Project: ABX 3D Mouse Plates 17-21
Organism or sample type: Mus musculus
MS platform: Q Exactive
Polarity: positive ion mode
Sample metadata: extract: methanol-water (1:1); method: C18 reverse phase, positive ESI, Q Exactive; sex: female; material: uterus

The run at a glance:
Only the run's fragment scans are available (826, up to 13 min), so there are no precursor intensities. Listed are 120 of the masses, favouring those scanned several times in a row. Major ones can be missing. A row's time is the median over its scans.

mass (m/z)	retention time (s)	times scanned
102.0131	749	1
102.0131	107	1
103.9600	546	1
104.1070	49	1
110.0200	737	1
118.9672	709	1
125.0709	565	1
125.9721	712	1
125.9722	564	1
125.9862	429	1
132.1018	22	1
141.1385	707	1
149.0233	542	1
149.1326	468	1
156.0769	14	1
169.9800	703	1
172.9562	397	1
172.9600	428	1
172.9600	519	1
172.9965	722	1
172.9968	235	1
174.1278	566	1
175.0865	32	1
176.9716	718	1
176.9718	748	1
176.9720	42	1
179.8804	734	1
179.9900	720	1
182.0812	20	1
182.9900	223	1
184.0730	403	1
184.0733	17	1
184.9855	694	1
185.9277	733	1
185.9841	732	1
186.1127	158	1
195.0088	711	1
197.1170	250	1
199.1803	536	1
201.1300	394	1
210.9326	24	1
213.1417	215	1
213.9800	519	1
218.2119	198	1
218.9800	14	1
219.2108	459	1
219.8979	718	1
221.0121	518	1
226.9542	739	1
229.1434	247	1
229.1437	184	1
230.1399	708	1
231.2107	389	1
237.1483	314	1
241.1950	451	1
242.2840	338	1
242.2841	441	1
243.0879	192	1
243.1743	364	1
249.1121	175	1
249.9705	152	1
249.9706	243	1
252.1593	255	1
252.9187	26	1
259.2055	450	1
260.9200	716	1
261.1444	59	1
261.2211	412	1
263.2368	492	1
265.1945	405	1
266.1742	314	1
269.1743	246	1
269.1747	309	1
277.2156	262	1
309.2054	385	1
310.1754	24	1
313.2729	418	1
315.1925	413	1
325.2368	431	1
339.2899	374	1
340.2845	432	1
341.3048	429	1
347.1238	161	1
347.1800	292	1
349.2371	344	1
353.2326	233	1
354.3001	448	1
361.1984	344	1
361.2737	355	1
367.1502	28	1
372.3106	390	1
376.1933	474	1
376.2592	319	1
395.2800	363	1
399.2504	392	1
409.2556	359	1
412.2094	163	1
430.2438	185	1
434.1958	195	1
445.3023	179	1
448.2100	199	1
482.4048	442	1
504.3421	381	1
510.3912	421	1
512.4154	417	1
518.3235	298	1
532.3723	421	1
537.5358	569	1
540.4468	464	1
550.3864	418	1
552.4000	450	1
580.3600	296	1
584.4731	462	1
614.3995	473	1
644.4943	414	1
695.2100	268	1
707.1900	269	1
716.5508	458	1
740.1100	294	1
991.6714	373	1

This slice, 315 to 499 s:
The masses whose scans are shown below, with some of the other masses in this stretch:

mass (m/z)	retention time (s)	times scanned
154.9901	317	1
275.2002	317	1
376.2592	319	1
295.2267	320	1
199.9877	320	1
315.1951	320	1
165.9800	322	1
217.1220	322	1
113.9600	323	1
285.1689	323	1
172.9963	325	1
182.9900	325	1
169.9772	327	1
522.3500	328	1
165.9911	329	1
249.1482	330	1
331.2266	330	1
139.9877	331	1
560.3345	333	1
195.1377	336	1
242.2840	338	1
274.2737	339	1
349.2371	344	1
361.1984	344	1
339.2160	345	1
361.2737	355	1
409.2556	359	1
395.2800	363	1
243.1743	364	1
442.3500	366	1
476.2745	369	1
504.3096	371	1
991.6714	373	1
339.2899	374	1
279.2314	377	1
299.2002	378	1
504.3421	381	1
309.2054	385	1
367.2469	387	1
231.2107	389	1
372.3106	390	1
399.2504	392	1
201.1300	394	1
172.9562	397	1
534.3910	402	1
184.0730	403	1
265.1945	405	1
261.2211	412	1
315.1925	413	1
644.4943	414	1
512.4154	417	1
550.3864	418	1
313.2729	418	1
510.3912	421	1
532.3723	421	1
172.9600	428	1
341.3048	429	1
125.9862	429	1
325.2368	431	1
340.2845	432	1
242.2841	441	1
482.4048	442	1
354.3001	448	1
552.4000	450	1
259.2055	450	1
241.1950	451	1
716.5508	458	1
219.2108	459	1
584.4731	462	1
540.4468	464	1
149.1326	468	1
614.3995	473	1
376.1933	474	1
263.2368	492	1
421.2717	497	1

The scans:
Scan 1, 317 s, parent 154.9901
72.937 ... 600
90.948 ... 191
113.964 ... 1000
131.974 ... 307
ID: Likely inorganic or metal-containing ion.

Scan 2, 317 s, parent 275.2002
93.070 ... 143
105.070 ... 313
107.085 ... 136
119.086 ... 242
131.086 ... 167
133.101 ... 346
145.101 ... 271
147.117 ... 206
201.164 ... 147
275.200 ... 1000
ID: Small ions: 147.117 C11H15+, 145.101 C11H13+, 133.101 C10H13+, 131.086 C10H11+, 119.086 C9H11+, 107.085 C8H11+, 105.070 C8H9+, 93.070 C7H9+. No formula scored well. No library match.

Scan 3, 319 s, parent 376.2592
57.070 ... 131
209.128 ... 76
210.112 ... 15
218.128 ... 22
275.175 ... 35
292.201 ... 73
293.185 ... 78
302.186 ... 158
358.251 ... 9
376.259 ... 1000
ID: Likely CC(C)(C)C(=O)Nc1cc(NC(=O)C(C)(C)C)cc(NC(=O)C(C)(C)C)c1 (C21H33N3O3, [M+H]+). Likely class: Benzene and substituted derivatives.
Assigned peaks: m/z 57.070 C4H9+ (*C(C)(C)C) | m/z 209.128 C11H17N2O2+ | m/z 210.112 C11H16NO3+ | m/z 218.128 C12H16N3O+ | m/z 275.175 C16H23N2O2+ (*c1cc(NC(=O)C(C)(C)C)cc(NC(=O)C(C)(C)C)c1) | m/z 292.201 C16H26N3O2+ (*Nc1cc(NC(=O)C(C)(C)C)cc(NC(=O)C(C)(C)C)c1) | m/z 293.185 C16H25N2O3+ | m/z 302.186 C17H24N3O2+ | m/z 376.259 precursor
Possible structures for C21H33N3O3 [M+H]+ (probability): CC(C)(C)C(=O)Nc1cc(NC(=O)C(C)(C)C)cc(NC(=O)C(C)(C)C)c1 0.75 | something else 0.25

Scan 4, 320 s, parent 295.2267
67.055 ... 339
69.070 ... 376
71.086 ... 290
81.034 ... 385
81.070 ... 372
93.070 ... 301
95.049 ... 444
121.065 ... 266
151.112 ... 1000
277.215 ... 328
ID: Tentatively the lipid FA 18:3;O (C18H30O3, [M+H]+).
Assigned peaks: m/z 67.055 C5H7+ | m/z 69.070 C5H9+ | m/z 71.086 C5H11+ | m/z 81.034 C5H5O+ | m/z 81.070 C6H9+ | m/z 93.070 C7H9+ | m/z 95.049 C6H7O+ | m/z 121.065 C8H9O+ | m/z 151.112 C10H15O+ | m/z 277.215 C18H29O2+

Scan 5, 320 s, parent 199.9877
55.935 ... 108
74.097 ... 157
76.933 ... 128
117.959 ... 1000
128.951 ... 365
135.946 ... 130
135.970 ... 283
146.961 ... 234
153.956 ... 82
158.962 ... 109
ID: Likely inorganic or metal-containing ion.

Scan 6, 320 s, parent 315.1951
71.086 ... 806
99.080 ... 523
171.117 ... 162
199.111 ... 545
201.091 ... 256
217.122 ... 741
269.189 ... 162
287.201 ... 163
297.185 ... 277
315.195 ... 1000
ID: Composition C20H27O3+; not identified further.
Assigned peaks: m/z 71.086 C5H11+ | m/z 99.080 C6H11O+ | m/z 171.117 C13H15+ | m/z 199.111 C14H15O+ | m/z 201.091 C13H13O2+ | m/z 217.122 C14H17O2+ | m/z 269.189 C19H25O+ | m/z 287.201 C19H27O2+ | m/z 297.185 C20H25O2+ | m/z 315.195 precursor

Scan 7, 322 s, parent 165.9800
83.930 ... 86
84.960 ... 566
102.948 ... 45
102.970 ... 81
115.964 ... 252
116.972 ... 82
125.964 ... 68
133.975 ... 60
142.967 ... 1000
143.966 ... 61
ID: Likely inorganic or metal-containing ion.

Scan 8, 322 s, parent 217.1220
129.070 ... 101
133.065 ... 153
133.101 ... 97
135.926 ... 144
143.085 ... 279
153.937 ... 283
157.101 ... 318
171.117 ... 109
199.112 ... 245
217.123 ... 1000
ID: Composition C14H17O2+; not identified further. A better scan would help confirm this.
Assigned peaks: m/z 129.070 C10H9+ | m/z 133.065 C9H9O+ | m/z 133.101 C10H13+ | m/z 143.085 C11H11+ | m/z 157.101 C12H13+ | m/z 171.117 C13H15+ | m/z 199.112 C14H15O+ | m/z 217.123 precursor
Possible structures for C14H18O3 [M+H-H2O]+ (probability): CC1(C)CC2C=C(C=O)C3COC(=O)CC23C1 0.22 | CC(C)=CCCC1=CCC2C(=O)OC(=O)C2C1 0.08 | something else 0.70

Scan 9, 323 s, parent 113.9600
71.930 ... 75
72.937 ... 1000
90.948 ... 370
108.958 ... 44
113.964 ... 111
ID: Likely inorganic or metal-containing ion.

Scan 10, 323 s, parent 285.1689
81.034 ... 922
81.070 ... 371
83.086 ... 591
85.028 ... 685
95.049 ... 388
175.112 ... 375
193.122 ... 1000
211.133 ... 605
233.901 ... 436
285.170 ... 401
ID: Ion C15H25O5+, likely [M+H]+ of C15H24O5; structure open.
Assigned peaks: m/z 81.034 C5H5O+ | m/z 81.070 C6H9+ | m/z 83.086 C6H11+ | m/z 85.028 C4H5O2+ | m/z 95.049 C6H7O+ | m/z 175.112 C12H15O+ | m/z 193.122 C12H17O2+ | m/z 211.133 C12H19O3+ | m/z 285.170 precursor
Possible structures for C15H24O5 [M+H]+ (probability): O=C(CCCCCCCc1ccco1)OCC(O)CO (in silico) 0.11 | CCC=CCC1C(=O)CCC1CC(=O)OCC(O)CO 0.10 | something else 0.79

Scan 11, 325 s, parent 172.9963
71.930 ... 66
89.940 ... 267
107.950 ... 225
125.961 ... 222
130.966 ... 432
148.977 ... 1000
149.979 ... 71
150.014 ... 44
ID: Likely inorganic or metal-containing ion.

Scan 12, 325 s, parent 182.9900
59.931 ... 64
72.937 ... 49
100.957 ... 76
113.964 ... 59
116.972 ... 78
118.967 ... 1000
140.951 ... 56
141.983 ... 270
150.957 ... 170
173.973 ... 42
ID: Likely inorganic or metal-containing ion.

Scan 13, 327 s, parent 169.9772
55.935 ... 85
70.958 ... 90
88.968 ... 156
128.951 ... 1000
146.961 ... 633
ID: Likely inorganic or metal-containing ion.

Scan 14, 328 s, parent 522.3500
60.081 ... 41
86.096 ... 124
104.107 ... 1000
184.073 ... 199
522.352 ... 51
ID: Small ions: 104.107 C5H14NO+, 86.096 C5H12N+. No formula scored well. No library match.

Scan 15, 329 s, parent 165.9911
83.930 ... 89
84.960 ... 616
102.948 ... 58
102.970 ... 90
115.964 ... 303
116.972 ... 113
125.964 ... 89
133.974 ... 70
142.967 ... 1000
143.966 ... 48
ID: Likely inorganic or metal-containing ion.

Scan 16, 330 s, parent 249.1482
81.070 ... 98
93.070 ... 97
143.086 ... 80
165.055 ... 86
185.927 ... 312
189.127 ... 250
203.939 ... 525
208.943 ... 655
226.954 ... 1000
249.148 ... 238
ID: Tentative composition C15H21O3+. Much of the strong signal is not assigned to this ion.

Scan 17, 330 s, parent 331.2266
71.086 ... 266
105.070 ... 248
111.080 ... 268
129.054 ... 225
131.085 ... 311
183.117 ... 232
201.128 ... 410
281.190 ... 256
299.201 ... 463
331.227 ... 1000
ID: Composition C21H31O3+; not identified further.
Assigned peaks: m/z 71.086 C5H11+ | m/z 105.070 C8H9+ | m/z 111.080 C7H11O+ | m/z 129.054 C6H9O3+ | m/z 131.085 C10H11+ | m/z 183.117 C14H15+ | m/z 201.128 C14H17O+ | m/z 281.190 C20H25O+ | m/z 299.201 C20H27O2+ | m/z 331.227 precursor

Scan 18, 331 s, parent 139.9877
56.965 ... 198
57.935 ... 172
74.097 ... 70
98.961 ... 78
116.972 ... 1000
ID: Likely inorganic or metal-containing ion.

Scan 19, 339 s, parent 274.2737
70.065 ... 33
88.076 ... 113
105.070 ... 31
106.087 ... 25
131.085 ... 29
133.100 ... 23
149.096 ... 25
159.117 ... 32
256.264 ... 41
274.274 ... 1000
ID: Composition C16H36NO2+; not identified further. Likely class: Fatty Acyls.
Assigned peaks: m/z 256.264 C16H34NO+ | m/z 274.274 precursor

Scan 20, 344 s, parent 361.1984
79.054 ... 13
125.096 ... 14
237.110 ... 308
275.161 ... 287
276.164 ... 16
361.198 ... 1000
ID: Ion C19H30NaO5+, likely [M+Na]+ of C19H30O5; structure open.
Assigned peaks: m/z 79.054 C6H7+ | m/z 125.096 C8H13O+ | m/z 237.110 C11H18NaO4+ | m/z 275.161 C15H24NaO3+ | m/z 361.198 precursor

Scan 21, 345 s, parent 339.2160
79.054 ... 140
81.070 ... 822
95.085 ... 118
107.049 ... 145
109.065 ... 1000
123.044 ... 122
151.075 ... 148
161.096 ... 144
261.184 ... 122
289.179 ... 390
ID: Appears at about the same time as scan 20, and together they fit one molecule, C19H30O5, as [M+Na]+ there and [M+H]+ here. The ion is then C19H31O5+.
Assigned peaks: m/z 79.054 C6H7+ | m/z 81.070 C6H9+ | m/z 95.085 C7H11+ | m/z 107.049 C7H7O+ | m/z 109.065 C7H9O+ | m/z 123.044 C7H7O2+ | m/z 151.075 C9H11O2+ | m/z 161.096 C11H13O+ | m/z 261.184 C17H25O2+ | m/z 289.179 C18H25O3+

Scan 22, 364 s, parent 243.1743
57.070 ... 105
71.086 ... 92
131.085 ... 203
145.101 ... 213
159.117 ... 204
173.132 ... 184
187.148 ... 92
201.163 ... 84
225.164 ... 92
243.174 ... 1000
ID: Composition C17H23O+; not identified further.
Assigned peaks: m/z 57.070 C4H9+ | m/z 71.086 C5H11+ | m/z 131.085 C10H11+ | m/z 145.101 C11H13+ | m/z 159.117 C12H15+ | m/z 173.132 C13H17+ | m/z 187.148 C14H19+ | m/z 201.163 C15H21+ | m/z 225.164 C17H21+ | m/z 243.174 precursor

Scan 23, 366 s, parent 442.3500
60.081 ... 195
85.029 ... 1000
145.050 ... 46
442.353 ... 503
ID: [M+H]+ of CAR 18:1;O, C25H47NO5.
Assigned peaks: m/z 60.081 C3H10N+ | m/z 85.029 C4H5O2+ | m/z 145.050 C6H9O4+ | m/z 442.353 precursor

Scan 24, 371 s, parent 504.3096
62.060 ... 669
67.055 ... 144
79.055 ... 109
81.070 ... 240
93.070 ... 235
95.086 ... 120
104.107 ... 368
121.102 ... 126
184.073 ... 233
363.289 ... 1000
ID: Composition C25H47NO7P+; not identified further. Likely class: Glycerophospholipids.
Assigned peaks: m/z 62.060 C2H8NO+ | m/z 67.055 C5H7+ | m/z 79.055 C6H7+ | m/z 81.070 C6H9+ | m/z 93.070 C7H9+ | m/z 95.086 C7H11+ | m/z 104.107 C5H14NO+ | m/z 121.102 C9H13+ | m/z 184.073 C5H15NO4P+ | m/z 363.289 C23H39O3+

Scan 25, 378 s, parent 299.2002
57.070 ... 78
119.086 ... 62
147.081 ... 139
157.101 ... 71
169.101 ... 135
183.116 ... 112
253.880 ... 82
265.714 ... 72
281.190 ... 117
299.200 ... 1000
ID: Composition C20H27O2+; not identified further.
Assigned peaks: m/z 57.070 C4H9+ | m/z 119.086 C9H11+ | m/z 147.081 C10H11O+ | m/z 157.101 C12H13+ | m/z 169.101 C13H13+ | m/z 183.116 C14H15+ | m/z 281.190 C20H25O+ | m/z 299.200 precursor

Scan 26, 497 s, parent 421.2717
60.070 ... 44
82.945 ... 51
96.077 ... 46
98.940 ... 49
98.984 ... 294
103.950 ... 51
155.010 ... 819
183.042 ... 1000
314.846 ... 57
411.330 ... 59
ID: Tentative composition C21H42O6P+.
Assigned peaks: m/z 98.984 H4O4P+ | m/z 155.010 C3H8O5P+ | m/z 183.042 C5H12O5P+

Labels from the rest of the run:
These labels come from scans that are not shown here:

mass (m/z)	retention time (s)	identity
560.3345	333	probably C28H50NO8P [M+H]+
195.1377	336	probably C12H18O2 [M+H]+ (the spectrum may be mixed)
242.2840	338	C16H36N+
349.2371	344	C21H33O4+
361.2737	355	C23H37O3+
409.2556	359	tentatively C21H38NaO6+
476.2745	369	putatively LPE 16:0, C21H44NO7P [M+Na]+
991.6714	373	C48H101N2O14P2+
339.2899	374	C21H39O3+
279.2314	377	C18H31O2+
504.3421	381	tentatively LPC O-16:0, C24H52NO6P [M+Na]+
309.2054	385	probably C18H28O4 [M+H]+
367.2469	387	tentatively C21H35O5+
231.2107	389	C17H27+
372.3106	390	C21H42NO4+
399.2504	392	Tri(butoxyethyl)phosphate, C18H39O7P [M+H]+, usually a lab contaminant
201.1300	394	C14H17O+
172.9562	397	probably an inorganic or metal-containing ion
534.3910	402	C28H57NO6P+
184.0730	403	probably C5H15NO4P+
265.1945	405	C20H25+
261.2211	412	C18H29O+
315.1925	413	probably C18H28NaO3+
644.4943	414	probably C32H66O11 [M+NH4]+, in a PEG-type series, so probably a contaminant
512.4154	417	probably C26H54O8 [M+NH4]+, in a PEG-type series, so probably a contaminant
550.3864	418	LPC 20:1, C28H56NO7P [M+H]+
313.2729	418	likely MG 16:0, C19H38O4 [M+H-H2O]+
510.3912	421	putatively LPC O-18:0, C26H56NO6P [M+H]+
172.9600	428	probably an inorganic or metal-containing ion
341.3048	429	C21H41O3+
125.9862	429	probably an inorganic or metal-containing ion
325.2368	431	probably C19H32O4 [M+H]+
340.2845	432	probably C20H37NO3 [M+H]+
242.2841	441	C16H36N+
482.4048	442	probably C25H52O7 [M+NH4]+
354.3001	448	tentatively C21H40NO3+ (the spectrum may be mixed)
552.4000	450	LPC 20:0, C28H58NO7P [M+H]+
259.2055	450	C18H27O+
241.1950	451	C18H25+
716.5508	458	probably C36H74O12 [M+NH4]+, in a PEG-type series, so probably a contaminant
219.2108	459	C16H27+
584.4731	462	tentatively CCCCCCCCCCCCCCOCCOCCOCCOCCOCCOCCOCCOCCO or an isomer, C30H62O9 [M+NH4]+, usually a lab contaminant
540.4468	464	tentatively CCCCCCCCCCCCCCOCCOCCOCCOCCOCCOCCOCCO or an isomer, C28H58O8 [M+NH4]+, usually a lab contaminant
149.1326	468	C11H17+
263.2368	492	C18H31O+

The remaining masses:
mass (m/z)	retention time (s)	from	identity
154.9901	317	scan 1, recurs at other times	probably an inorganic or metal-containing ion (perhaps background, or a peak's tail)
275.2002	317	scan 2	unassigned
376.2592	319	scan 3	likely CC(C)(C)C(=O)Nc1cc(NC(=O)C(C)(C)C)cc(NC(=O)C(C)(C)C)c1, C21H33N3O3 [M+H]+, usually a lab contaminant
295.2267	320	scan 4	tentatively FA 18:3;O, C18H30O3 [M+H]+
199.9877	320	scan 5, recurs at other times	probably an inorganic or metal-containing ion (perhaps background, or a peak's tail)
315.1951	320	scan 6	C20H27O3+
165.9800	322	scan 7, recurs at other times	probably an inorganic or metal-containing ion (perhaps background, or a peak's tail)
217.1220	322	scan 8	probably C14H17O2+
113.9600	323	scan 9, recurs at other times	probably an inorganic or metal-containing ion (perhaps background, or a peak's tail)
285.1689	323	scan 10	probably C15H24O5 [M+H]+
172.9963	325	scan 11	probably an inorganic or metal-containing ion
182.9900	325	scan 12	probably an inorganic or metal-containing ion
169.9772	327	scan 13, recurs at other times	probably an inorganic or metal-containing ion (perhaps background, or a peak's tail)
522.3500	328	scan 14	unassigned
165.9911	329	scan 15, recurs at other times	probably an inorganic or metal-containing ion (perhaps background, or a peak's tail)
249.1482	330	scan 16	tentatively C15H21O3+ (the spectrum may be mixed)
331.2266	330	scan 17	C21H31O3+
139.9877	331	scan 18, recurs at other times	probably an inorganic or metal-containing ion (perhaps background, or a peak's tail)
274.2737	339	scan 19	C16H36NO2+
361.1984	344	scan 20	probably C19H30O5 [M+Na]+
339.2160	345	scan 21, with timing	probably [M+H]+ of the molecule that gives 361.1984 (C19H30O5)
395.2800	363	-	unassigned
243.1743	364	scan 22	C17H23O+
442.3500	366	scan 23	CAR 18:1;O, C25H47NO5 [M+H]+
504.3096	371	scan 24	C25H47NO7P+
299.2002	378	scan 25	C20H27O2+
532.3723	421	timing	probably [M+Na]+ of the molecule that gives 510.3912 (putatively LPC O-18:0)
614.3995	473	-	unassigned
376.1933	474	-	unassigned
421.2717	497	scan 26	tentatively C21H42O6P+

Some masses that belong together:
- At 344 s, 2 masses probably come from one molecule, C19H30O5: 361.1984 [M+Na]+ and 339.2160 [M+H]+.
- At 421 s, 2 masses probably come from one molecule, putatively LPC O-18:0 (C26H56NO6P): 510.3912 [M+H]+ and 532.3723 [M+Na]+.